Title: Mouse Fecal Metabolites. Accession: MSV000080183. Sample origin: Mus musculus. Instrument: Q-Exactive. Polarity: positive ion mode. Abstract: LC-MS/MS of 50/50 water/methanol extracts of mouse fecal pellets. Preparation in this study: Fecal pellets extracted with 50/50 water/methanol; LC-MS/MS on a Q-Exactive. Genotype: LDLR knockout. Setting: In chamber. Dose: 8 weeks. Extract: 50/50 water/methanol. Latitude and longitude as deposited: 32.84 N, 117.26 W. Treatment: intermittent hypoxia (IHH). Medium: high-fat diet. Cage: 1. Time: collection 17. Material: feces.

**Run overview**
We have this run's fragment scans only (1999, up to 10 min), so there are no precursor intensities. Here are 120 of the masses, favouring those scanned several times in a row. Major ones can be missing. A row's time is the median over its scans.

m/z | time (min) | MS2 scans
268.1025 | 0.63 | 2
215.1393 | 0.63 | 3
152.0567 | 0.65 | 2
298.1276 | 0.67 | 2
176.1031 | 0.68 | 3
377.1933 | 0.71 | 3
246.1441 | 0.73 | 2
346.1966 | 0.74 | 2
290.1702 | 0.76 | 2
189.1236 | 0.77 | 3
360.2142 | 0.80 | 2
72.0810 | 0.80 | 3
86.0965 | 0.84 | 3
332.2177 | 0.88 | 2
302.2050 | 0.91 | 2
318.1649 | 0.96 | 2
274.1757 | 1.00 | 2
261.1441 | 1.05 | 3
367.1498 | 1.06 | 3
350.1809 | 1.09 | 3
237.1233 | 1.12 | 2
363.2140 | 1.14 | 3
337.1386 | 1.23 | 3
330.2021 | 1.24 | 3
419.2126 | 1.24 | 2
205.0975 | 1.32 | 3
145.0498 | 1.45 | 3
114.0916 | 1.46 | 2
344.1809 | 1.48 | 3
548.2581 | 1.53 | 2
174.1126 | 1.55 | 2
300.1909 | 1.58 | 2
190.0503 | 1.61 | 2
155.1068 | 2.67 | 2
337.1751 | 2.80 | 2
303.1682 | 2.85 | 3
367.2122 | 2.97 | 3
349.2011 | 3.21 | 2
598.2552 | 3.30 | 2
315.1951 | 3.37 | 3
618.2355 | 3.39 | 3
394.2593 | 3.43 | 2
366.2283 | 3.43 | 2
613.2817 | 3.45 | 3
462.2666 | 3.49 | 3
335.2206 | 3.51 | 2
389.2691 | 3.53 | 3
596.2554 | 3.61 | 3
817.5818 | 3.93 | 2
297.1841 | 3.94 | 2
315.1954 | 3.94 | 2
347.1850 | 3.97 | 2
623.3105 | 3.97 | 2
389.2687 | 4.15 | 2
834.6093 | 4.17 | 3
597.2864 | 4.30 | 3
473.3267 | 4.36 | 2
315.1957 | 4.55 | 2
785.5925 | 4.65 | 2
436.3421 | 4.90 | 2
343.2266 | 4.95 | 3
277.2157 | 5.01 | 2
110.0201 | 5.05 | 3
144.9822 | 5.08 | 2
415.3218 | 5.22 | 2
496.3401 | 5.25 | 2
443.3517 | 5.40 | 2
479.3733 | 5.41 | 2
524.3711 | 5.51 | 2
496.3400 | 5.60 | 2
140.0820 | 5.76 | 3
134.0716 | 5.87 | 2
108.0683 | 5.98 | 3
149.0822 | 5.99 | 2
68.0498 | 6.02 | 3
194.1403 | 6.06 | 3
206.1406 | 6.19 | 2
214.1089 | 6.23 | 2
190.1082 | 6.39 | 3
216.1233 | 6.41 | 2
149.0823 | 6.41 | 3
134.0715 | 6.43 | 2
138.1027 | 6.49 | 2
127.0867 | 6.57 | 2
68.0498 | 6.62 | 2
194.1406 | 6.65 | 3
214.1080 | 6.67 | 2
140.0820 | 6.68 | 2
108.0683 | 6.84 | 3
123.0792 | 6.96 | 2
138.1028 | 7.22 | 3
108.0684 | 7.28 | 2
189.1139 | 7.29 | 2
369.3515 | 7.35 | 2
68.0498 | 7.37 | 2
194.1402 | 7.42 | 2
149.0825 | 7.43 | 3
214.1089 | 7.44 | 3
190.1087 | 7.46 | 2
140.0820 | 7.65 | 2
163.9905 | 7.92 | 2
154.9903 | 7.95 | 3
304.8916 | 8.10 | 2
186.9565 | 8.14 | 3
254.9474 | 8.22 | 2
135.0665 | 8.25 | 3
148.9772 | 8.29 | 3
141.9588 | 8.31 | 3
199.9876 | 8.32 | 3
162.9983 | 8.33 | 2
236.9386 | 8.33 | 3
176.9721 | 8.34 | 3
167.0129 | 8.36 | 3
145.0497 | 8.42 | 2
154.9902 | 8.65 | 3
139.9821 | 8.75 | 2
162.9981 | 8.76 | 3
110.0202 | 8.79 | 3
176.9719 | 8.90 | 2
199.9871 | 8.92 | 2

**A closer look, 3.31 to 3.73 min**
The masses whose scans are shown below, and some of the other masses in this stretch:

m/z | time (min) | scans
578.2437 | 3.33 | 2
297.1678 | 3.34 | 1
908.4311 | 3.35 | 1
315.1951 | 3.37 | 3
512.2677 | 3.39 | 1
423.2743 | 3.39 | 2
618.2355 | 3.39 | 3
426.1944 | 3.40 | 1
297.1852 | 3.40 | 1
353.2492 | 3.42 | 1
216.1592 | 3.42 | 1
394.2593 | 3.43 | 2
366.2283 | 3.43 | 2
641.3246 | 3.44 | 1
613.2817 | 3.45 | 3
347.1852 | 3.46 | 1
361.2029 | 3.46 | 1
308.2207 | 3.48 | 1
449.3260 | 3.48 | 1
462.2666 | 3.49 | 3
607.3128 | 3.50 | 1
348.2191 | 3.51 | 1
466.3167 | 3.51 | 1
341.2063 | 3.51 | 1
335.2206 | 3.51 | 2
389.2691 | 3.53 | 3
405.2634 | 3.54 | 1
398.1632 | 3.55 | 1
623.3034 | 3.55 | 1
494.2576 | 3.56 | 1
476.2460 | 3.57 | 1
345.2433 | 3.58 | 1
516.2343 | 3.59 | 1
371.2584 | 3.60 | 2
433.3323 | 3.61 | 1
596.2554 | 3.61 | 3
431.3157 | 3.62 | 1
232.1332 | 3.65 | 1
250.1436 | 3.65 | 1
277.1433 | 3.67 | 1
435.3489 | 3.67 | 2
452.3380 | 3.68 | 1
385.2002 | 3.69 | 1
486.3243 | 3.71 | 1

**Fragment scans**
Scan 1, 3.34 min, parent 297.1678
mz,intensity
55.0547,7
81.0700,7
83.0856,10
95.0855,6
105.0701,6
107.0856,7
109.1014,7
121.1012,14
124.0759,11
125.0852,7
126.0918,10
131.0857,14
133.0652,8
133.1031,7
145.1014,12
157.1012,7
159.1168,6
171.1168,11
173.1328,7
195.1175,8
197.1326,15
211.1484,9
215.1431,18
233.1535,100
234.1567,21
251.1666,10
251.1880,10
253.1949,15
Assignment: Likely formula C16H24O5 ([M+H]+, ion C16H25O5+).
Peak assignments: 55.0547 = C4H7+ | 81.0700 = C6H9+ | 83.0856 = C6H11+ | 95.0855 = C7H11+ | 105.0701 = C8H9+ (loss of C8H16O5) | 107.0856 = C8H11+ (loss of C8H14O5) | 109.1014 = C8H13+ (loss of C8H12O5) | 121.1012 = C9H13+ (loss of C7H12O5) | 131.0857 = C10H11+ (loss of C6H14O5) | 133.0652 = C9H9O+ (loss of C7H16O4) | 145.1014 = C11H13+ (loss of C5H12O5) | 157.1012 = C12H13+ | 159.1168 = C12H15+ (loss of C4H10O5) | 171.1168 = C13H15+ | 173.1328 = C13H17+ (loss of C3H8O5) | 195.1175 = C15H15+ | 197.1326 = C15H17+ | 215.1431 = C15H19O+ | 233.1535 = C15H21O2+ (loss of CH2O2 + H2O)

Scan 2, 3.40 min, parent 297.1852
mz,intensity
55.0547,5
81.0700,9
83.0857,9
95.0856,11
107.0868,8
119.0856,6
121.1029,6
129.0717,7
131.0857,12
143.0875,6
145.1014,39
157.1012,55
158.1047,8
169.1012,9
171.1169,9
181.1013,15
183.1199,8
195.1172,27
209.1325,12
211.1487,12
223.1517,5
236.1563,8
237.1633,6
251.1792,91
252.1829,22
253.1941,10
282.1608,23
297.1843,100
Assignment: The ion is C20H25O2+.
Peak assignments: 55.0547 = C4H7+ | 81.0700 = C6H9+ | 83.0857 = C6H11+ | 95.0856 = C7H11+ | 119.0856 = C9H11+ (loss of C11H14O2) | 131.0857 = C10H11+ (loss of C10H14O2) | 145.1014 = C11H13+ (loss of C9H12O2) | 157.1012 = C12H13+ (loss of C8H12O2) | 169.1012 = C13H13+ (loss of C7H12O2) | 171.1169 = C13H15+ (loss of C7H10O2) | 181.1013 = C14H13+ (loss of C6H12O2) | 195.1172 = C15H15+ (loss of C5H10O2) | 209.1325 = C16H17+ (loss of C4H8O2) | 211.1487 = C16H19+ (loss of C4H6O2) | 237.1633 = C18H21+ (loss of C2H4O2) | 251.1792 = C19H23+ (loss of CH2O2) | 253.1941 = C19H25+ (loss of CO2) | 282.1608 = C19H22O2+• | 297.1843 = C20H25O2+ (precursor)

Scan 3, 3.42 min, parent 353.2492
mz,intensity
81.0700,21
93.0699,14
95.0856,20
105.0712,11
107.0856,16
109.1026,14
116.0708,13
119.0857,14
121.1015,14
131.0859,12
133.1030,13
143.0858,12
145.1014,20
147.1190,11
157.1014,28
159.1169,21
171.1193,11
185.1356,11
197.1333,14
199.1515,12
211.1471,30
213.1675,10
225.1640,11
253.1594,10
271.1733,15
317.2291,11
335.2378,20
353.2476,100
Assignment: The ion is C24H33O2+.
Peak assignments: 81.0700 = C6H9+ | 93.0699 = C7H9+ | 95.0856 = C7H11+ | 107.0856 = C8H11+ | 119.0857 = C9H11+ | 121.1015 = C9H13+ | 131.0859 = C10H11+ | 143.0858 = C11H11+ | 145.1014 = C11H13+ | 157.1014 = C12H13+ (loss of C12H20O2) | 159.1169 = C12H15+ (loss of C12H18O2) | 197.1333 = C15H17+ (loss of C9H16O2) | 211.1471 = C16H19+ (loss of C8H14O2) | 225.1640 = C17H21+ (loss of C7H12O2) | 253.1594 = C18H21O+ (loss of C6H12O) | 335.2378 = C24H31O+ (loss of H2O) | 353.2476 = C24H33O2+ (precursor)

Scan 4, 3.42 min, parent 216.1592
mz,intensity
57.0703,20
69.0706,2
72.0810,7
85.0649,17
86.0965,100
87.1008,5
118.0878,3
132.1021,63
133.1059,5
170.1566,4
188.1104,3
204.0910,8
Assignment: Likely formula C11H21NO3 ([M+H]+, ion C11H22NO3+). Likely class: Carboxylic acids and derivatives.
Peak assignments: 57.0703 = C4H9+ (loss of C7H13NO3) | 72.0810 = C4H10N+ (loss of C7H12O3) | 85.0649 = C5H9O+ (loss of C6H13NO2) | 86.0965 = C5H12N+ (loss of C6H10O3) | 132.1021 = C6H14NO2+ (loss of C5H8O)
Candidates for C11H21NO3 [M+H]+, with the chance of each: 4-methyl-2-(3-methylbutanoylamino)pentanoic acid, CC(C)CC(=O)NC(CC(C)C)C(=O)O (in silico) (0.05) | 4-methyl-2-(2-methylbutanoylamino)pentanoic acid, CCC(C)C(=O)NC(CC(C)C)C(=O)O (0.05) | none of these (0.90)

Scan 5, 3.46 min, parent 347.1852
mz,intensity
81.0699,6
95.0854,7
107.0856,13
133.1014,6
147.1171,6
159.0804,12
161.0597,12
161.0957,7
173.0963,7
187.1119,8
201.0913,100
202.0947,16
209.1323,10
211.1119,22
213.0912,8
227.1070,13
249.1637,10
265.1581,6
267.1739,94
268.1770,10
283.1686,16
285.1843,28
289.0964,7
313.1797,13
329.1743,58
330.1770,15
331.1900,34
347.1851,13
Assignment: The ion is C20H27O5+.
Peak assignments: 81.0699 = C6H9+ | 95.0854 = C7H11+ | 107.0856 = C8H11+ | 133.1014 = C10H13+ | 147.1171 = C11H15+ | 159.0804 = C11H11O+ (loss of C9H16O4) | 161.0597 = C10H9O2+ (loss of C10H18O3) | 161.0957 = C11H13O+ (loss of C9H14O4) | 173.0963 = C12H13O+ (loss of C8H14O4) | 187.1119 = C13H15O+ (loss of C7H12O4) | 201.0913 = C13H13O2+ (loss of C7H14O3) | 209.1323 = C16H17+ (loss of C4H10O5) | 211.1119 = C15H15O+ (loss of C5H12O4) | 213.0912 = C14H13O2+ (loss of C6H14O3) | 227.1070 = C15H15O2+ (loss of C5H12O3) | 249.1637 = C19H21+ | 265.1581 = C19H21O+ | 267.1739 = C19H23O+ (loss of CH4O4) | 283.1686 = C19H23O2+ (loss of CH2O2 + H2O) | 285.1843 = C19H25O2+ (loss of CH2O3) | 329.1743 = C20H25O4+ (loss of H2O) | 347.1851 = C20H27O5+ (precursor)

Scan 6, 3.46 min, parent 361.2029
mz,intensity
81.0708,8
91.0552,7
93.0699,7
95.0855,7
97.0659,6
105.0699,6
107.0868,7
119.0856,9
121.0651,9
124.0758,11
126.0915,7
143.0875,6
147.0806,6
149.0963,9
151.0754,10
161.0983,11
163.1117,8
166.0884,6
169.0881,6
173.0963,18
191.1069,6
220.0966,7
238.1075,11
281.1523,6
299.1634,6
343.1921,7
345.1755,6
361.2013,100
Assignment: The ion is C21H29O5+.
Peak assignments: 81.0708 = C6H9+ | 91.0552 = C7H7+ | 93.0699 = C7H9+ | 95.0855 = C7H11+ | 97.0659 = C6H9O+ | 105.0699 = C8H9+ | 119.0856 = C9H11+ | 121.0651 = C8H9O+ | 147.0806 = C10H11O+ | 149.0963 = C10H13O+ | 151.0754 = C9H11O2+ | 163.1117 = C11H15O+ (loss of C10H14O4) | 173.0963 = C12H13O+ (loss of C9H16O4) | 191.1069 = C12H15O2+ (loss of C9H14O3) | 281.1523 = C19H21O2+ | 299.1634 = C19H23O3+ (loss of C2H6O2) | 343.1921 = C21H27O4+ (loss of H2O) | 361.2013 = C21H29O5+ (precursor)
Candidates for C21H28O5 [M+H]+, with the chance of each: CC12OCC3OC4=C5CC=C6CC(O)C(O)CC6(C)C5CCC4(CO1)C32 (0.08) | CC1OC2C(=O)C3C(CC=C4CC(O)C(O)CC43C)C3C(=O)CC1C23C (0.05) | none of these (0.87)

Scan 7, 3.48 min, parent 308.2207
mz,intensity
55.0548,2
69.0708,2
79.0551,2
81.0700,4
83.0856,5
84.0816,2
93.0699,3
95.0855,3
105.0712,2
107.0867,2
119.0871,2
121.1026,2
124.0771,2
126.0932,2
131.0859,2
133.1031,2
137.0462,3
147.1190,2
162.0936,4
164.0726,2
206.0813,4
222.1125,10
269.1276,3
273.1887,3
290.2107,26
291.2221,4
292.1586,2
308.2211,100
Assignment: Tentative composition C18H30NO3+.
Peak assignments: 55.0548 = C4H7+ | 69.0708 = C5H9+ | 79.0551 = C6H7+ | 81.0700 = C6H9+ | 83.0856 = C6H11+ | 84.0816 = C5H10N+ | 93.0699 = C7H9+ | 95.0855 = C7H11+ | 131.0859 = C10H11+ (loss of C8H19NO3) | 137.0462 = C7H7NO2+• | 222.1125 = C12H16NO3+ (loss of C6H14) | 290.2107 = C18H28NO2+ (loss of H2O) | 308.2211 = C18H30NO3+ (precursor)

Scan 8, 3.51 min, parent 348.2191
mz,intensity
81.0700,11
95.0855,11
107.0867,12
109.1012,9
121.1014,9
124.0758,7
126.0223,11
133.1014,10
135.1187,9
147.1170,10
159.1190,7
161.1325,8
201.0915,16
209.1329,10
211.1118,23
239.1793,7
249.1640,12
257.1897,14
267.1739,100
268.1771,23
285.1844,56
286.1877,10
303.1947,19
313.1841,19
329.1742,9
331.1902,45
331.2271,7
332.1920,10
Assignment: Likely formula C20H26O4 ([M+NH4]+, ion C20H30NO4+).
Peak assignments: 81.0700 = C6H9+ | 95.0855 = C7H11+ | 109.1012 = C8H13+ | 121.1014 = C9H13+ | 133.1014 = C10H13+ | 147.1170 = C11H15+ | 161.1325 = C12H17+ (loss of C8H13NO4) | 201.0915 = C13H13O2+ (loss of C7H17NO2) | 239.1793 = C18H23+ (loss of C2H7NO4) | 249.1640 = C19H21+ | 257.1897 = C18H25O+ (loss of C2H5NO3) | 267.1739 = C19H23O+ | 285.1844 = C19H25O2+ (loss of CH5NO2) | 303.1947 = C19H27O3+ (loss of CH3NO) | 331.1902 = C20H27O4+ (loss of NH3)
Candidates for C20H26O4 [M+NH4]+, with the chance of each: 15-Hydroxy-7-oxodehydroabietic acid, CC(C)(O)c1ccc2c(c1)C(=O)CC1C(C)(C(=O)O)CCCC21C (0.12) | C=C1C(=O)C23CCC4C(C)(C(=O)O)CCCC4(C)C2=CCC1(O)C3 (0.05) | C=C1C(=O)C23CCC4C5(C)CCCC4(OC5=O)C2(C)CCC1(O)C3 (0.04) | none of these (0.79)

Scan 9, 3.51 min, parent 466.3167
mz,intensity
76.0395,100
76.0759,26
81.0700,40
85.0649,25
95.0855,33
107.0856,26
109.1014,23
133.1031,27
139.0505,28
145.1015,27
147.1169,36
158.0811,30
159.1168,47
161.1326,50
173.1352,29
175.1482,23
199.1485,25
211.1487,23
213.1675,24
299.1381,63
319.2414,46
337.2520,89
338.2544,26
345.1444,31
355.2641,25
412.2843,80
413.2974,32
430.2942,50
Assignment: Level 3: C26H43NO6 | [M+H]+ | glycocholic acid or isomer | CC(CCC(=O)NCC(=O)O)C1CCC2C3C(O)CC4CC(O)CCC4(C)C3CC(O)C12C The spectrum does not separate it from glycohyocholic acid (CC(CCC(=O)NCC(=O)O)C1CCC2C3C(O)C(O)C4CC(O)CCC4(C)C3CCC12C).
Peak assignments: 76.0395 = C2H6NO2+ | 81.0700 = C6H9+ | 85.0649 = C5H9O+ | 95.0855 = C7H11+ | 107.0856 = C8H11+ | 109.1014 = C8H13+ | 145.1015 = C11H13+ | 147.1169 = C11H15+ | 158.0811 = C7H12NO3+ | 159.1168 = C12H15+ | 161.1326 = C12H17+ | 175.1482 = C13H19+ | 199.1485 = C15H19+ | 211.1487 = C16H19+ | 319.2414 = C24H31+ | 337.2520 = C24H33O+ | 355.2641 = C24H35O2+ | 412.2843 = C26H38NO3+ (loss of 3 H2O) | 430.2942 = C26H40NO4+ (loss of 2 H2O)

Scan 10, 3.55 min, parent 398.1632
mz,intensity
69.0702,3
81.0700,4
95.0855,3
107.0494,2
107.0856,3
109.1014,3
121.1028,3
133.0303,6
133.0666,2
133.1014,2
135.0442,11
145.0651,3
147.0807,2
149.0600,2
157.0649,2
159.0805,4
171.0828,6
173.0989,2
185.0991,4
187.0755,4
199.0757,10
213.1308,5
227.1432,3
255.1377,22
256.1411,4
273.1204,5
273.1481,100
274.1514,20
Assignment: The ion is C19H28NO6S+.
Peak assignments: 135.0442 = C8H7O2+ | 159.0805 = C11H11O+ | 171.0828 = C9H15OS+ | 187.0755 = C12H11O2+ | 199.0757 = C13H11O2+ | 213.1308 = C12H21OS+ (loss of C7H7NO5) | 255.1377 = C17H19O2+ | 273.1481 = C17H21O3+ (loss of C2H7NO3S)

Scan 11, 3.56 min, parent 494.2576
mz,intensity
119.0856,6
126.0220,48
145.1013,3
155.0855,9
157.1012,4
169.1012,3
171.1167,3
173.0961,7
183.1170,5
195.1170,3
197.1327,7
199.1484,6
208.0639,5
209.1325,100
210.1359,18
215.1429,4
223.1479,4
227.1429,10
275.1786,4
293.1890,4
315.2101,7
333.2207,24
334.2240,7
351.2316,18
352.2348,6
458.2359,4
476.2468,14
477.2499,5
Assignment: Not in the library, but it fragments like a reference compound (CC(CCC(=O)NCCS(=O)(=O)O)C1CCC2C3C=CC4CC(=O)CCC4(C)C3CC(O)C12C) offset by -2.0157 = -H2. 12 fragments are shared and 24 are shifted. That gives C26H39NO6S ([M+H]+). Treat the relationship as a lead only.
Peak assignments: 119.0856 = C9H11+ | 126.0220 = C2H8NO3S+ | 145.1013 = C11H13+ | 155.0855 = C12H11+ | 157.1012 = C12H13+ | 169.1012 = C13H13+ | 171.1167 = C13H15+ | 173.0961 = C12H13O+ | 183.1170 = C14H15+ | 195.1170 = C15H15+ | 197.1327 = C15H17+ | 199.1484 = C15H19+ | 208.0639 = C7H14NO4S+ | 209.1325 = C16H17+ | 215.1429 = C15H19O+ | 223.1479 = C17H19+ | 227.1429 = C16H19O+ | 315.2101 = C24H27+ | 333.2207 = C24H29O+ | 351.2316 = C24H31O2+ | 458.2359 = C26H36NO4S+ (loss of 2 H2O) | 476.2468 = C26H38NO5S+ (loss of H2O)

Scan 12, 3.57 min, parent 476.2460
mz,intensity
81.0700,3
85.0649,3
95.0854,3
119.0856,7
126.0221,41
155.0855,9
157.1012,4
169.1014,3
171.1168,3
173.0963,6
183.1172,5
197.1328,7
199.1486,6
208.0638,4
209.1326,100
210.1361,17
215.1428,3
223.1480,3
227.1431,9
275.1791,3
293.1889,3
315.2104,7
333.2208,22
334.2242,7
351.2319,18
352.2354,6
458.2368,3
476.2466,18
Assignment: Elutes with scan 11, and the two masses fit one molecule, C26H39NO6S, as [M+H]+ there and [M+H-H2O]+ here. The ion is then C26H38NO5S+.
Peak assignments: 119.0856 = C9H11+ | 126.0221 = C2H8NO3S+ | 155.0855 = C12H11+ | 173.0963 = C12H13O+ | 183.1172 = C14H15+ | 197.1328 = C15H17+ | 199.1486 = C15H19+ | 208.0638 = C7H14NO4S+ | 209.1326 = C16H17+ | 227.1431 = C16H19O+ | 315.2104 = C24H27+ | 333.2208 = C24H29O+ | 351.2319 = C24H31O2+ (loss of C2H7NO3S) | 476.2466 = C26H38NO5S+ (precursor)

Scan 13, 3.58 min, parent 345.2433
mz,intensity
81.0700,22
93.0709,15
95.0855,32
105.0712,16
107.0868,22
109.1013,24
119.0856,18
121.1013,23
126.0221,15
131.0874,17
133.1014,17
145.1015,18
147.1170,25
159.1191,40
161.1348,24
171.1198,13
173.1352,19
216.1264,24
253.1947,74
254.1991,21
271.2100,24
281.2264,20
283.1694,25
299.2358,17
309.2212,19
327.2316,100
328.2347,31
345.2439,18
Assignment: The ion is C22H33O3+.
Peak assignments: 81.0700 = C6H9+ | 93.0709 = C7H9+ | 95.0855 = C7H11+ | 109.1013 = C8H13+ | 119.0856 = C9H11+ | 121.1013 = C9H13+ | 133.1014 = C10H13+ | 145.1015 = C11H13+ | 147.1170 = C11H15+ (loss of C11H18O3) | 253.1947 = C19H25+ (loss of C3H8O3) | 281.2264 = C21H29+ (loss of CH2O2 + H2O) | 283.1694 = C19H23O2+ | 299.2358 = C21H31O+ (loss of CH2O2) | 309.2212 = C22H29O+ (loss of 2 H2O) | 327.2316 = C22H31O2+ (loss of H2O) | 345.2439 = C22H33O3+ (precursor)
Candidates, with the chance of each: Dinorhyocholic acid, CC(C(=O)O)C1CCC2C3C(O)C(O)C4CC(O)CCC4(C)C3CCC12C as [M+H-2H2O]+ (0.17) | CC1C(=O)OC2CC3C4CCC5CC6OC6CC5(C)C4CCC3(C)C21 as [M+H]+ (0.09) | CC1C(=O)OC2CC3C4CCC5CC(O)C(O)CC5(C)C4CCC3(C)C21 as [M+H-H2O]+ (0.07) | CC(C(=O)O)C1CCC2C3CC(=O)C45CC4CCC5(C)C3CCC12C as [M+H]+ (0.04) | CC1C(=O)OC2CC3C4CCC5CC(=O)CCC5(C)C4CCC3(C)C21 as [M+H]+ (0.04) | none of these (0.59)

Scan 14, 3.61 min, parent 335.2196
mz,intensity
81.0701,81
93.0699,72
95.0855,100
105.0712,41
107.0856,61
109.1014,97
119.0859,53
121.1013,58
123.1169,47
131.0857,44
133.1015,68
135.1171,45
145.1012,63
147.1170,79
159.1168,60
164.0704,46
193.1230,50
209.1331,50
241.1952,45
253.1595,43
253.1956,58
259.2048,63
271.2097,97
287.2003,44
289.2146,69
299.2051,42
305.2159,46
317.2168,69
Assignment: The ion is C20H31O4+.
Peak assignments: 81.0701 = C6H9+ | 93.0699 = C7H9+ | 95.0855 = C7H11+ | 107.0856 = C8H11+ | 109.1014 = C8H13+ | 119.0859 = C9H11+ | 121.1013 = C9H13+ | 123.1169 = C9H15+ | 131.0857 = C10H11+ | 133.1015 = C10H13+ | 135.1171 = C10H15+ | 145.1012 = C11H13+ (loss of C9H18O4) | 147.1170 = C11H15+ (loss of C9H16O4) | 159.1168 = C12H15+ (loss of C8H16O4) | 193.1230 = C12H17O2+ (loss of C8H14O2) | 241.1952 = C18H25+ (loss of C2H6O4) | 253.1595 = C18H21O+ | 253.1956 = C19H25+ | 259.2048 = C18H27O+ (loss of C2H4O3) | 287.2003 = C19H27O2+ (loss of CH4O2) | 289.2146 = C19H29O2+ (loss of CH2O2)

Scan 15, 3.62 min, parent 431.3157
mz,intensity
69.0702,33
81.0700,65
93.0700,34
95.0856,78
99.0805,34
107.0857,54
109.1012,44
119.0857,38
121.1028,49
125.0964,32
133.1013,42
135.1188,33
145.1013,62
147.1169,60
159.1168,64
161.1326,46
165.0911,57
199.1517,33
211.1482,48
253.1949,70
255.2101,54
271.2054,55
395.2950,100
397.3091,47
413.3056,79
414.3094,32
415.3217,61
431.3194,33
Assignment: The ion is C27H43O4+.
Peak assignments: 69.0702 = C5H9+ | 81.0700 = C6H9+ | 93.0700 = C7H9+ | 95.0856 = C7H11+ | 99.0805 = C6H11O+ | 107.0857 = C8H11+ | 109.1012 = C8H13+ | 119.0857 = C9H11+ | 125.0964 = C8H13O+ | 133.1013 = C10H13+ | 145.1013 = C11H13+ | 147.1169 = C11H15+ | 159.1168 = C12H15+ | 161.1326 = C12H17+ | 165.0911 = C10H13O2+ | 211.1482 = C16H19+ | 253.1949 = C19H25+ (loss of C8H18O4) | 255.2101 = C19H27+ (loss of C8H16O4) | 271.2054 = C19H27O+ (loss of C8H16O3) | 395.2950 = C27H39O2+ (loss of 2 H2O) | 413.3056 = C27H41O3+ (loss of H2O) | 431.3194 = C27H43O4+ (precursor)

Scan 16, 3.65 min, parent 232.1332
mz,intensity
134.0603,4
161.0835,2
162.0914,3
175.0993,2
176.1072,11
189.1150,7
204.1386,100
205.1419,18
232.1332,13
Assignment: The ion is C14H18NO2+.
Peak assignments: 176.1072 = C11H14NO+ (loss of C3H4O) | 204.1386 = C13H18NO+ (loss of CO) | 232.1332 = C14H18NO2+ (precursor)

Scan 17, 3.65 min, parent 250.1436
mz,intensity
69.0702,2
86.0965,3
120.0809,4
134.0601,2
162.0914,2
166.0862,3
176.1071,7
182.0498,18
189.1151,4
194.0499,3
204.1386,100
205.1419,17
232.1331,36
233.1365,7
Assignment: The ion is C14H20NO3+.
Peak assignments: 120.0809 = C8H10N+ (loss of C6H10O3) | 176.1071 = C11H14NO+ (loss of C3H6O2) | 204.1386 = C13H18NO+ (loss of CH2O2) | 232.1331 = C14H18NO2+ (loss of H2O)

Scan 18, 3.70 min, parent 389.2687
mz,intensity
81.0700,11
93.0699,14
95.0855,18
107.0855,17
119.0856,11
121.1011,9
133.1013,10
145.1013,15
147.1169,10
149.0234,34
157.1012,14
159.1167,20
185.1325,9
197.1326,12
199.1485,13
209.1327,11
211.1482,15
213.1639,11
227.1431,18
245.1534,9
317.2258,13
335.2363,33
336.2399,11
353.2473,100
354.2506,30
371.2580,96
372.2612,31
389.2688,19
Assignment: The ion is C24H37O4+. Possibly formed in the source.
Peak assignments: 81.0700 = C6H9+ | 93.0699 = C7H9+ | 95.0855 = C7H11+ | 107.0855 = C8H11+ | 119.0856 = C9H11+ | 121.1011 = C9H13+ | 133.1013 = C10H13+ | 145.1013 = C11H13+ | 147.1169 = C11H15+ | 149.0234 = C8H5O3+ | 157.1012 = C12H13+ | 159.1167 = C12H15+ | 185.1325 = C14H17+ | 197.1326 = C15H17+ (loss of C9H20O4) | 199.1485 = C15H19+ (loss of C9H18O4) | 209.1327 = C16H17+ | 211.1482 = C16H19+ (loss of C8H18O4) | 213.1639 = C16H21+ (loss of C8H16O4) | 227.1431 = C16H19O+ (loss of C8H18O3) | 245.1534 = C16H21O2+ (loss of C8H16O2) | 317.2258 = C24H29+ | 335.2363 = C24H31O+ (loss of 3 H2O) | 353.2473 = C24H33O2+ (loss of 2 H2O) | 371.2580 = C24H35O3+ (loss of H2O) | 389.2688 = C24H37O4+ (precursor)

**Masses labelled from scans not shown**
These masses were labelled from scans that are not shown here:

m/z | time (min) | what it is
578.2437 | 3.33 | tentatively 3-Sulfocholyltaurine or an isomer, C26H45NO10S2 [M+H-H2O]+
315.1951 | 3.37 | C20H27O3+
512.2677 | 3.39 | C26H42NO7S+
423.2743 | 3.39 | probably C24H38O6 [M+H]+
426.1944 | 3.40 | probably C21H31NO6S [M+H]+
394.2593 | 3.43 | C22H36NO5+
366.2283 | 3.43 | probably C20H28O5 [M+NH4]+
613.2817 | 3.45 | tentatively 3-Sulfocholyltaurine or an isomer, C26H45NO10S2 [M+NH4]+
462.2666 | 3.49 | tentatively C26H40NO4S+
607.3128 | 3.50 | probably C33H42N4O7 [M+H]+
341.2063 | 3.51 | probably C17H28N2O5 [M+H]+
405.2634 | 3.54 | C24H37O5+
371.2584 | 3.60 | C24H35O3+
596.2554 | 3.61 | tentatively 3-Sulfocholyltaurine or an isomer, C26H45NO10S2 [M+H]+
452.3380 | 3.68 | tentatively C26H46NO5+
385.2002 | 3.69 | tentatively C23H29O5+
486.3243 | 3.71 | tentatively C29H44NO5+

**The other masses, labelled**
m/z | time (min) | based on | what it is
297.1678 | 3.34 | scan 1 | probably C16H24O5 [M+H]+
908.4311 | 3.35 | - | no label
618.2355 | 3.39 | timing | probably [M+Na]+ of the molecule that gives 613.2817 (tentatively 3-Sulfocholyltaurine or an isomer)
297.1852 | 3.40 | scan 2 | C20H25O2+
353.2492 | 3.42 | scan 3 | C24H33O2+
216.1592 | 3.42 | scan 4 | probably C11H21NO3 [M+H]+
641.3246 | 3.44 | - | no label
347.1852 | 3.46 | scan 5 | C20H27O5+
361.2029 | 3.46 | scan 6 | C21H29O5+
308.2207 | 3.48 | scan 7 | tentatively C18H30NO3+
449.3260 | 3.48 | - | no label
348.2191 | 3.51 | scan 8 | probably C20H26O4 [M+NH4]+
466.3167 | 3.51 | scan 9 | tentatively glycocholic acid or an isomer, C26H43NO6 [M+H]+
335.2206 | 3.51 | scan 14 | C20H31O4+
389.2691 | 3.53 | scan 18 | C24H37O4+
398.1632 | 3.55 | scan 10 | C19H28NO6S+
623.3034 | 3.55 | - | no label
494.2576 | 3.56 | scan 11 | probably C26H39NO6S [M+H]+
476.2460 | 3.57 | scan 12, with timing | probably [M+H-H2O]+ of the molecule that gives 494.2576 (C26H39NO6S)
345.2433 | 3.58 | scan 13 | C22H33O3+
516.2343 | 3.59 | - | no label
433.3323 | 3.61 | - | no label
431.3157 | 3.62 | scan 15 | C27H43O4+
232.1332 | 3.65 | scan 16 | C14H18NO2+
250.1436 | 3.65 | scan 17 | C14H20NO3+
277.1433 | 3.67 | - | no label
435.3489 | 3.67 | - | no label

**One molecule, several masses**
- At 3.45 min, 2 masses probably come from one molecule, tentatively 3-Sulfocholyltaurine or an isomer (C26H45NO10S2): 613.2817 [M+NH4]+ and 618.2355 [M+Na]+.
- At 3.56 min, 2 masses probably come from one molecule, C26H39NO6S: 494.2576 [M+H]+ and 476.2460 [M+H-H2O]+.